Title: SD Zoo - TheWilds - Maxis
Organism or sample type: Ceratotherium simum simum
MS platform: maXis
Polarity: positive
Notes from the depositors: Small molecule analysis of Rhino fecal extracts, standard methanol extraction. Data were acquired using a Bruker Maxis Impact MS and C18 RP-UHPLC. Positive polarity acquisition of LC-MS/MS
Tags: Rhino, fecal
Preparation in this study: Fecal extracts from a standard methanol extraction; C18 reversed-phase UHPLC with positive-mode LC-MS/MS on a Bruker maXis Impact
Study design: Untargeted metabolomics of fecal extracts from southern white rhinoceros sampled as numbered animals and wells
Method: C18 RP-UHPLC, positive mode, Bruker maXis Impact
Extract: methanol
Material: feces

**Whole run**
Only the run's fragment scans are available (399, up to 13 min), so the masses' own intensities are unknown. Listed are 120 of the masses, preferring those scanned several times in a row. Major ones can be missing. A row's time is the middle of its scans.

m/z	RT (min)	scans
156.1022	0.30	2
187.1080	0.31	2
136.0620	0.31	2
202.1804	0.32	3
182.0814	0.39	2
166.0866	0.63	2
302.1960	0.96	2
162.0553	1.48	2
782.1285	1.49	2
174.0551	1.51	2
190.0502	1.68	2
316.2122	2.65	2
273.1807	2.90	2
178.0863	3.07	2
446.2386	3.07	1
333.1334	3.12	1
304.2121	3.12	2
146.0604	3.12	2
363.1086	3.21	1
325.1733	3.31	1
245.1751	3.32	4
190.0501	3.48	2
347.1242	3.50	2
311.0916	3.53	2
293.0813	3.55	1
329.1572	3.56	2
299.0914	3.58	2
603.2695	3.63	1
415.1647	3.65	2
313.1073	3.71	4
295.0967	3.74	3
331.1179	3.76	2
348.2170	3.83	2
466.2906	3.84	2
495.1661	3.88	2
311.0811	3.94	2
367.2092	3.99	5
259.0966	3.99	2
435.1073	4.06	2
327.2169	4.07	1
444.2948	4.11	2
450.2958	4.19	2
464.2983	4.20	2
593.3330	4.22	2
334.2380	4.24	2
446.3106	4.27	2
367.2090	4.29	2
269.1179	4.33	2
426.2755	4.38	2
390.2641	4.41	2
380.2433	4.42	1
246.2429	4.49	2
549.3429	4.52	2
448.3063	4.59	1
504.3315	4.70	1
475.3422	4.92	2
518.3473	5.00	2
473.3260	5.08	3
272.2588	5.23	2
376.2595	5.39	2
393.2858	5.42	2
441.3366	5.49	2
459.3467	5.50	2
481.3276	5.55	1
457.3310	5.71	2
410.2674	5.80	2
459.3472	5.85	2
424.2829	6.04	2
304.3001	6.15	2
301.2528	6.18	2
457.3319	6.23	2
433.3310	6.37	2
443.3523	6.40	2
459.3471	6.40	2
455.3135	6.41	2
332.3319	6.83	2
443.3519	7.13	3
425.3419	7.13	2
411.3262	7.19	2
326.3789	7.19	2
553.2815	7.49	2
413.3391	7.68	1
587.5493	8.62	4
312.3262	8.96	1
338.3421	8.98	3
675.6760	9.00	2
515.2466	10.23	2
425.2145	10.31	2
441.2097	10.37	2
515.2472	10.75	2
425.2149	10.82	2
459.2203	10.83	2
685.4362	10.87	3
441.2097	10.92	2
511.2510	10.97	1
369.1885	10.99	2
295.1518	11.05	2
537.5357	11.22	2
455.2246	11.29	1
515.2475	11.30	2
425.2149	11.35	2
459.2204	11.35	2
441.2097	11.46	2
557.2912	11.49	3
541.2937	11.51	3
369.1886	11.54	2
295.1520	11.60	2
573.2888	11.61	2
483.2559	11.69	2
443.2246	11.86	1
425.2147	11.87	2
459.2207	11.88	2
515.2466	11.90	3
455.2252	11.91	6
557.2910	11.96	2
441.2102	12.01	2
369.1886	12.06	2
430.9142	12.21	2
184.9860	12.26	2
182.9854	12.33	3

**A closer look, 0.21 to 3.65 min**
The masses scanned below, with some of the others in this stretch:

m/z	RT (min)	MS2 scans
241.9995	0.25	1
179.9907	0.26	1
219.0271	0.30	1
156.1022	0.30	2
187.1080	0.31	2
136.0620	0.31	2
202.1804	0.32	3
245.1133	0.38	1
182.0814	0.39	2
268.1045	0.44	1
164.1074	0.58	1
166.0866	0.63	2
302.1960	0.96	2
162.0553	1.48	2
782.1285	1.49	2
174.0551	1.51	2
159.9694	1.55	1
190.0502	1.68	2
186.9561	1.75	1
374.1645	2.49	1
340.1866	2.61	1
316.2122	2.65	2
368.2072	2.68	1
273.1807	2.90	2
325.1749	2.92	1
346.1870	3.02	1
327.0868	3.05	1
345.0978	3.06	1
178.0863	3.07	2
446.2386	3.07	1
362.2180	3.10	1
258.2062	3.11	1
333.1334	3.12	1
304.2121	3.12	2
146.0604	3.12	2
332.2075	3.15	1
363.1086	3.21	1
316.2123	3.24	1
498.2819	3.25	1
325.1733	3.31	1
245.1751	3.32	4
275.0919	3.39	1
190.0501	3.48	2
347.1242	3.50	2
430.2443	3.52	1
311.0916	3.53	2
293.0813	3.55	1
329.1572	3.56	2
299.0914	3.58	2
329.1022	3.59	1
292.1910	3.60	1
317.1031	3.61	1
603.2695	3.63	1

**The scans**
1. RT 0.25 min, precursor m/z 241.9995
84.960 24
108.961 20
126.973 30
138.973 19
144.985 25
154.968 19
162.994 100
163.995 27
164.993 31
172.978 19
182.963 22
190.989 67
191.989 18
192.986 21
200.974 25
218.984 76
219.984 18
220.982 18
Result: Likely inorganic or metal-containing ion. Confidence 0.80.

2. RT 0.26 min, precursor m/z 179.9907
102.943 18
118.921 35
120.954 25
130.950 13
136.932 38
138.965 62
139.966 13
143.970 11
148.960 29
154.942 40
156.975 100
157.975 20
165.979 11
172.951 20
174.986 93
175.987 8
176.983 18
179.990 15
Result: Likely inorganic or metal-containing ion. Confidence 0.80.

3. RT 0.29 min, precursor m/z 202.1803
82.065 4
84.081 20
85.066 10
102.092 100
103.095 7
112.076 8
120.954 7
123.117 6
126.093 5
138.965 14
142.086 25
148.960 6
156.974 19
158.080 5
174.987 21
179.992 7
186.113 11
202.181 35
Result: Tentatively 4-Hydroxy-1-(2-hydroxyethyl)-2,2,6,6-tetramethylpiperidine, CC1(C)CC(O)CC(C)(C)N1CCO (C11H23NO2, [M+H]+). Confidence 0.51.
Ranked candidates for C11H23NO2 [M+H]+:
0.51 4-Hydroxy-1-(2-hydroxyethyl)-2,2,6,6-tetramethylpiperidine, CC1(C)CC(O)CC(C)(C)N1CCO
0.03 1-(2-hydroxyethyl)-2,2,5,5-tetramethylpiperidin-4-ol, CC1(C)CN(CCO)C(C)(C)CC1O
0.46 something else
Peak assignments:
m/z 202.181 C11H24NO2+ (precursor)
m/z 123.117 C9H15+
m/z 102.092 C5H12NO+
m/z 85.066 C5H9O+
m/z 84.081 C5H10N+
m/z 82.065 C5H8N+

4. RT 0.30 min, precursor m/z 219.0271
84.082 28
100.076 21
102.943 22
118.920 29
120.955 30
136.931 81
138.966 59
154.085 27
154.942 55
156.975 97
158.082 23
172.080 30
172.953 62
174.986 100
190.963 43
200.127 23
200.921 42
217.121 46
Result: Likely inorganic or metal-containing ion. Confidence 0.80.

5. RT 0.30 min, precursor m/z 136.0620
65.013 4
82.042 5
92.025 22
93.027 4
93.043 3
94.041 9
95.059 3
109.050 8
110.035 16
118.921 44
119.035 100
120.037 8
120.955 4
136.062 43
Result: Tentative composition C5H6N5+. The call may need more than this one scan. Confidence 0.77.
Peak assignments:
m/z 136.062 C5H6N5+ (precursor)
m/z 119.035 C5H3N4+
m/z 109.050 C4H5N4+
m/z 92.025 C4H2N3+

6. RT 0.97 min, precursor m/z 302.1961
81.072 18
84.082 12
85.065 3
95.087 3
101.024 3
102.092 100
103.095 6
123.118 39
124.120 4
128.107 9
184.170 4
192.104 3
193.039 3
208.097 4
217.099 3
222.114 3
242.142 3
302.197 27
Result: Tentatively CC1(C)CC(OC(=O)CCC(=O)O)CC(C)(C)N1CCO (C15H27NO5, [M+H]+). Confidence 0.64.
Ranked candidates for C15H27NO5 [M+H]+:
0.64 CC1(C)CC(OC(=O)CCC(=O)O)CC(C)(C)N1CCO
0.05 CC1(C)CC(O)CC(C)(C)N1CCOC(=O)CCC(=O)O
0.04 CCON1C(C)(C)CC(OC(=O)CCC(=O)O)CC1(C)C
0.03 CC(O)N1C(C)(C)CC(OC(=O)CCC(=O)O)CC1(C)C
0.24 something else
Peak assignments:
m/z 302.197 C15H28NO5+ (precursor)
m/z 184.170 C11H22NO+
m/z 128.107 C7H14NO+
m/z 123.118 C9H15+
m/z 102.092 C5H12NO+
m/z 84.082 C5H10N+

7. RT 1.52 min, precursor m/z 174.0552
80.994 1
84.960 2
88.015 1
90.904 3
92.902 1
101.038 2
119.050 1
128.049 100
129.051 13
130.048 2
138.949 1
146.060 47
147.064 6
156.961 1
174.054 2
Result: Tentatively 2-quinolinecarboxylic acid, O=C(O)c1ccc2ccccc2n1 (C10H7NO2, [M+H]+). Confidence 0.64.
Ranked candidates for C10H7NO2 [M+H]+:
0.64 2-quinolinecarboxylic acid, O=C(O)c1ccc2ccccc2n1
0.36 something else
Peak assignments:
m/z 174.054 C10H8NO2+ (precursor)
m/z 146.060 C9H8NO+
m/z 128.049 C9H6N+

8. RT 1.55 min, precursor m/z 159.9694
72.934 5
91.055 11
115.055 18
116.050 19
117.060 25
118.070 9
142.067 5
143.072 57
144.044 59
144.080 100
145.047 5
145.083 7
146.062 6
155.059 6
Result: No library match. No confident formula.

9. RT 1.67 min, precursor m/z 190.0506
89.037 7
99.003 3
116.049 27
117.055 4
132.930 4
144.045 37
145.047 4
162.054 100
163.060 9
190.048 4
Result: [M+H]+ of C10H7NO3; a weak lead is Kynurenic acid, O=C(O)c1cc(=O)c2ccccc2[nH]1 or something close to it. Confidence 0.53. Likely class: Quinolines and derivatives.
Ranked candidates for C10H7NO3 [M+H]+:
0.46 Kynurenic acid, O=C(O)c1cc(=O)c2ccccc2[nH]1
0.05 8-hydroxy-2-quinolinecarboxylic acid, O=C(O)c1ccc2cccc(O)c2n1
0.49 something else
Peak assignments:
m/z 190.048 C10H8NO3+ (precursor)
m/z 162.054 C9H8NO2+
m/z 144.045 C9H6NO+
m/z 116.049 C8H6N+

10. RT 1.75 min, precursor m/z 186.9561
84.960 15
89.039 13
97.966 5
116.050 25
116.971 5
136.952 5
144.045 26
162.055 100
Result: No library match. No confident formula.

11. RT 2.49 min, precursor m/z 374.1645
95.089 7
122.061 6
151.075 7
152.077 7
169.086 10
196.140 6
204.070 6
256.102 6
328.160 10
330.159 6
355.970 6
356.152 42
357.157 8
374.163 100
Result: Tentative composition C17H28NO6S+. A better scan would help confirm this. Confidence 0.76.
Peak assignments:
m/z 374.163 C17H28NO6S+ (precursor)
m/z 356.152 C17H26NO5S+
m/z 328.160 C16H26NO4S+
m/z 256.102 C12H18NO3S+
m/z 204.070 C8H14NO3S+
m/z 169.086 C9H13O3+
m/z 151.075 C9H11O2+

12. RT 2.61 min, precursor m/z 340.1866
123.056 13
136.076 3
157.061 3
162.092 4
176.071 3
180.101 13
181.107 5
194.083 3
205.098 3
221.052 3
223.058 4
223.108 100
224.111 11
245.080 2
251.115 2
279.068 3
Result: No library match. Formula candidates: C16H26N3O5+ 0.40.

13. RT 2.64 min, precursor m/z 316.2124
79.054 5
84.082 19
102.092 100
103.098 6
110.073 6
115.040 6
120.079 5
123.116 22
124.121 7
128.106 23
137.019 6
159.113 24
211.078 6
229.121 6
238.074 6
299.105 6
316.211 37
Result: Ion C16H30NO5+, likely [M+H]+ of C16H29NO5; structure open. A better scan would help confirm this. Confidence 0.82.
Ranked candidates for C16H29NO5 [M+H]+:
0.17 COC(=O)CCC(=O)OCCN1C(C)(C)CC(O)CC1(C)C
0.04 COC(=O)CCC(=O)OC1CC(C)(C)N(CCO)C(C)(C)C1 (in silico)
0.79 something else
Peak assignments:
m/z 316.211 C16H30NO5+ (precursor)
m/z 115.040 C5H7O3+
m/z 102.092 C5H12NO+
m/z 84.082 C5H10N+
m/z 79.054 C6H7+

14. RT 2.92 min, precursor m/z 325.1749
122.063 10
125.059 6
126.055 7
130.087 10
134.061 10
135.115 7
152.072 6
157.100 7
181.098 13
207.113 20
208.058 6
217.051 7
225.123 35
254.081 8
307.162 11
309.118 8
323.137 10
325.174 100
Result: Tentative composition C16H25N2O5+. A better scan would help confirm this.

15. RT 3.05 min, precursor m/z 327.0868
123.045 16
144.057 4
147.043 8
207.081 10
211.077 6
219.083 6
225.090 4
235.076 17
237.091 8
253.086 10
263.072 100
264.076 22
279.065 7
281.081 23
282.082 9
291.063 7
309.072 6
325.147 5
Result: Ion C18H15O6+, likely [M+H]+ of C18H14O6; structure open. Confidence 0.84.
Peak assignments:
m/z 281.081 C17H13O4+
m/z 279.065 C17H11O4+
m/z 263.072 C17H11O3+
m/z 253.086 C16H13O3+
m/z 237.091 C16H13O2+
m/z 235.076 C16H11O2+
m/z 225.090 C15H13O2+
m/z 211.077 C14H11O2+
m/z 207.081 C15H11O+
m/z 147.043 C9H7O2+

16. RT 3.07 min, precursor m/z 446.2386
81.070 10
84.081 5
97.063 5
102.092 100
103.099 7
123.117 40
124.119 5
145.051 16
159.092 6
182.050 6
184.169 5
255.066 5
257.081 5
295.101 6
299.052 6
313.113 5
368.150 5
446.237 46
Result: Tentative composition C21H36NO9+. Confidence 0.52.
Ranked candidates for C21H35NO9 [M+H]+:
0.21 CC1(C)CC(OC(=O)CCC(=O)OCCOC(=O)CCC(=O)O)CC(C)(C)N1CCO (in silico)
0.79 something else
Peak assignments:
m/z 446.237 C21H36NO9+ (precursor)
m/z 295.101 C11H19O9+
m/z 184.169 C11H22NO+
m/z 123.117 C9H15+
m/z 102.092 C5H12NO+
m/z 84.081 C5H10N+
m/z 81.070 C6H9+

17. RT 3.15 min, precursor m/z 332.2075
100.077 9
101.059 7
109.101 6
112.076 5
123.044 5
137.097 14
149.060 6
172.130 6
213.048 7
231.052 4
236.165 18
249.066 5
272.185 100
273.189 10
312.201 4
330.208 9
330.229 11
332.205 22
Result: Ion C16H30NO6+, likely [M+H]+ of C16H29NO6; structure open. Confidence 0.74.
Peak assignments:
m/z 332.205 C16H30NO6+ (precursor)
m/z 272.185 C14H26NO4+
m/z 236.165 C14H22NO2+
m/z 149.060 C9H9O2+
m/z 137.097 C9H13O+
m/z 112.076 C6H10NO+
m/z 109.101 C8H13+
m/z 101.059 C5H9O2+
m/z 100.077 C5H10NO+

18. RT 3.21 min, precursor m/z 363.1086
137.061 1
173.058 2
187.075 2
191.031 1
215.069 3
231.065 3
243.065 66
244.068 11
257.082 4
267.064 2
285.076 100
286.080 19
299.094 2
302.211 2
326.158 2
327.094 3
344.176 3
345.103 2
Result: Ion C18H19O8+, likely [M+H]+ of C18H18O8; structure open. Confidence 0.86.
Peak assignments:
m/z 285.076 C16H13O5+
m/z 257.082 C15H13O4+
m/z 243.065 C14H11O4+

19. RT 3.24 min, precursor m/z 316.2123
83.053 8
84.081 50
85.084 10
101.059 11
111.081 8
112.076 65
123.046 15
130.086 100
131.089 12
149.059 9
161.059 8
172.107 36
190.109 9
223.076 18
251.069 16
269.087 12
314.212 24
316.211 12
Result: Tentative composition C16H30NO5+. A better scan would help confirm this. Confidence 0.72.
Peak assignments:
m/z 316.211 C16H30NO5+ (precursor)
m/z 190.109 C8H16NO4+
m/z 149.059 C9H9O2+
m/z 130.086 C6H12NO2+
m/z 112.076 C6H10NO+
m/z 111.081 C7H11O+
m/z 101.059 C5H9O2+
m/z 84.081 C5H10N+

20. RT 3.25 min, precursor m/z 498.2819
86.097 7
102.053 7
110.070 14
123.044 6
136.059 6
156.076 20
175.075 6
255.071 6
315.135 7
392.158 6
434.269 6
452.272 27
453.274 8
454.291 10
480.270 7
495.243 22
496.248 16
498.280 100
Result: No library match. No confident formula. Precursor loses H2O to 480.270, CO2 to 454.291, CH2O2 + H2O to 434.269. Low-mass fragments fit 156.076 C6H10N3O2+, 86.097 C5H12N+. Commonly read as 86.097 (leucine or isoleucine immonium), though other structures fit.

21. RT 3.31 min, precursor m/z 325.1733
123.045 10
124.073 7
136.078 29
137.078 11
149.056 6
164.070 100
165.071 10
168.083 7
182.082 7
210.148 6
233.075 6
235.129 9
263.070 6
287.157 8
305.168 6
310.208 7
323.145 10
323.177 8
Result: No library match. No confident formula.

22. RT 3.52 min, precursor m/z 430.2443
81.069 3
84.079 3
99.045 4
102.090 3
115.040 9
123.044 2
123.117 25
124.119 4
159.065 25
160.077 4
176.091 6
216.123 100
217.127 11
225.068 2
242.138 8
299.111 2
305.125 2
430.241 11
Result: Likely COC(=O)CCC(=O)OCCN1C(C)(C)CC(OC(=O)CCC(=O)OC)CC1(C)C (C21H35NO8, [M+H]+). Confidence 0.77. Likely class: Carboxylic acids and derivatives.
Ranked candidates for C21H35NO8 [M+H]+:
0.77 COC(=O)CCC(=O)OCCN1C(C)(C)CC(OC(=O)CCC(=O)OC)CC1(C)C
0.23 something else
Peak assignments:
m/z 430.241 C21H36NO8+ (precursor)
m/z 242.138 C12H20NO4+
m/z 216.123 C10H18NO4+
m/z 176.091 C7H14NO4+
m/z 159.065 C7H11O4+
m/z 123.117 C9H15+
m/z 115.040 C5H7O3+
m/z 99.045 C5H7O2+

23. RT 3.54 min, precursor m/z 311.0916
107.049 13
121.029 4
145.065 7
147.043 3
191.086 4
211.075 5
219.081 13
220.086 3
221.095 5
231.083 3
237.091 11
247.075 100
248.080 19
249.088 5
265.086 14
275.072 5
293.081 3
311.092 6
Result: Ion C18H15O5+, likely [M+H]+ of C18H14O5; structure open. Confidence 0.88.
Peak assignments:
m/z 311.092 C18H15O5+ (precursor)
m/z 275.072 C18H11O3+
m/z 265.086 C17H13O3+
m/z 247.075 C17H11O2+
m/z 237.091 C16H13O2+
m/z 221.095 C16H13O+
m/z 219.081 C16H11O+
m/z 211.075 C14H11O2+
m/z 191.086 C15H11+
m/z 145.065 C10H9O+
m/z 107.049 C7H7O+

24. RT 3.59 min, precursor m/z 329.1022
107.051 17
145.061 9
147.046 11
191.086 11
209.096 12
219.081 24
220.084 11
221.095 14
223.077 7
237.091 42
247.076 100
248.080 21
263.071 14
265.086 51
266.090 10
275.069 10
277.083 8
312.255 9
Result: Ion C18H17O6+, likely [M+H]+ of C18H16O6; structure open. Confidence 0.89.
Peak assignments:
m/z 275.069 C18H11O3+
m/z 265.086 C17H13O3+
m/z 263.071 C17H11O3+
m/z 247.076 C17H11O2+
m/z 237.091 C16H13O2+
m/z 223.077 C15H11O2+
m/z 221.095 C16H13O+
m/z 219.081 C16H11O+
m/z 209.096 C15H13O+
m/z 191.086 C15H11+

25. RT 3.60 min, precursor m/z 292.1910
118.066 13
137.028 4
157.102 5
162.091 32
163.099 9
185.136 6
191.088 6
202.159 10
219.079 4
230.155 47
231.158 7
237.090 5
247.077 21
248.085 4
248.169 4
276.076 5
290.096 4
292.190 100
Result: Ion C17H26NO3+, likely [M+H]+ of C17H25NO3; structure open. Confidence 0.81.
Peak assignments:
m/z 292.190 C17H26NO3+ (precursor)
m/z 230.155 C15H20NO+
m/z 202.159 C14H20N+
m/z 163.099 C10H13NO+•
m/z 162.091 C10H12NO+
m/z 157.102 C12H13+
m/z 118.066 C8H8N+

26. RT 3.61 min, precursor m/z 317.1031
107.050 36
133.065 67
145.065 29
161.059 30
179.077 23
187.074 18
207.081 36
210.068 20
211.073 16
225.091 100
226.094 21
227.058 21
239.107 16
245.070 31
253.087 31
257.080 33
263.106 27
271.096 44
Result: Ion C17H17O6+, likely [M+H]+ of C17H16O6; structure open. Confidence 0.81.
Peak assignments:
m/z 271.096 C16H15O4+
m/z 257.080 C15H13O4+
m/z 253.087 C16H13O3+
m/z 239.107 C16H15O2+
m/z 225.091 C15H13O2+
m/z 210.068 C14H10O2+•
m/z 207.081 C15H11O+
m/z 161.059 C10H9O2+
m/z 145.065 C10H9O+
m/z 133.065 C9H9O+
m/z 107.050 C7H7O+

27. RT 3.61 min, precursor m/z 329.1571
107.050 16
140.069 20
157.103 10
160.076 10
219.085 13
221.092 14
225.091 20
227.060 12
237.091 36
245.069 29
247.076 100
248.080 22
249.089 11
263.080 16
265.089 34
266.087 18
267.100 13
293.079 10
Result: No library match. No confident formula. Low-mass fragments fit 157.103 C12H13+.

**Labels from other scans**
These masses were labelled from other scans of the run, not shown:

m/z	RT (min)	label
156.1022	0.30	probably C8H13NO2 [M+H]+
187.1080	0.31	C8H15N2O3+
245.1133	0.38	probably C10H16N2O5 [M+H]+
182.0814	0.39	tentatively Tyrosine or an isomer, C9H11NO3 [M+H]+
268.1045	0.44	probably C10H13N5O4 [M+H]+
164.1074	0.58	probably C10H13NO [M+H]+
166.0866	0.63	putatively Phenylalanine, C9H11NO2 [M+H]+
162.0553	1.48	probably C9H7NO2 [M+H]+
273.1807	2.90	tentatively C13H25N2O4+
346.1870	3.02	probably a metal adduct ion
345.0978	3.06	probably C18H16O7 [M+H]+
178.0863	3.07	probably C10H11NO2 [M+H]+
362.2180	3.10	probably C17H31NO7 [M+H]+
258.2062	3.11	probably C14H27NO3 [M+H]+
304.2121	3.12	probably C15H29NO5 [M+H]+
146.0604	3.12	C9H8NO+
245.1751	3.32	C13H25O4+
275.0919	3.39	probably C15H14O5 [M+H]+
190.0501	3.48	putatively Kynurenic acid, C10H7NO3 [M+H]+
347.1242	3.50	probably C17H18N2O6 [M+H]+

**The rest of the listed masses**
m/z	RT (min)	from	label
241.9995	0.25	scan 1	probably an inorganic or metal-containing ion
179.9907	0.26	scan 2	probably an inorganic or metal-containing ion
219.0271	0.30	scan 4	probably an inorganic or metal-containing ion
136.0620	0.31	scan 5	tentatively C5H6N5+
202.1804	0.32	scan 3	tentatively 4-Hydroxy-1-(2-hydroxyethyl)-2,2,6,6-tetramethylpiperidine, C11H23NO2 [M+H]+, usually a lab contaminant
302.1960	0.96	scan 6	tentatively CC1(C)CC(OC(=O)CCC(=O)O)CC(C)(C)N1CCO, C15H27NO5 [M+H]+, usually a lab contaminant
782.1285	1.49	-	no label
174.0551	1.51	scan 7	tentatively 2-quinolinecarboxylic acid, C10H7NO2 [M+H]+
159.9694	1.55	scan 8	no label
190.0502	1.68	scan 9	tentatively Kynurenic acid or an isomer, C10H7NO3 [M+H]+
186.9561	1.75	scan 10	no label
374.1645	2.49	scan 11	tentatively C17H28NO6S+
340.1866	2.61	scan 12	no label
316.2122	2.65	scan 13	probably C16H29NO5 [M+H]+
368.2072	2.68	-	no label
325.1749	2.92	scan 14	tentatively C16H25N2O5+
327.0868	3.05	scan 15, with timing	probably [M+H-H2O]+ of the molecule that gives 345.0978 (C18H16O7)
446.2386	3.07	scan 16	tentatively C21H36NO9+
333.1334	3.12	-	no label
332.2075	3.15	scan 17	probably C16H29NO6 [M+H]+
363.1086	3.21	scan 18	probably C18H18O8 [M+H]+
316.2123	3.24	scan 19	tentatively C16H30NO5+
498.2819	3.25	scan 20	no label
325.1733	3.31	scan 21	no label
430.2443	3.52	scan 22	likely COC(=O)CCC(=O)OCCN1C(C)(C)CC(OC(=O)CCC(=O)OC)CC1(C)C, C21H35NO8 [M+H]+, usually a lab contaminant
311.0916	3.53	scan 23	probably C18H14O5 [M+H]+
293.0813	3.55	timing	probably [M+H-2H2O]+ of the molecule that gives 329.1022 (C18H16O6)
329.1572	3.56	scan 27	no label
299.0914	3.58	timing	probably [M+H-H2O]+ of the molecule that gives 317.1031 (C17H16O6)
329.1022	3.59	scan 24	probably C18H16O6 [M+H]+
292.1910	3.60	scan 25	probably C17H25NO3 [M+H]+
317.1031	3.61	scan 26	probably C17H16O6 [M+H]+
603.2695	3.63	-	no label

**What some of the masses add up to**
- At 3.06 min, 2 masses probably come from one molecule, C18H16O7: 345.0978 [M+H]+ and 327.0868 [M+H-H2O]+.
- At 3.59 min, 2 masses probably come from one molecule, C18H16O6: 329.1022 [M+H]+ and 293.0813 [M+H-2H2O]+.
- At 3.61 min, 2 masses probably come from one molecule, C17H16O6: 317.1031 [M+H]+ and 299.0914 [M+H-H2O]+.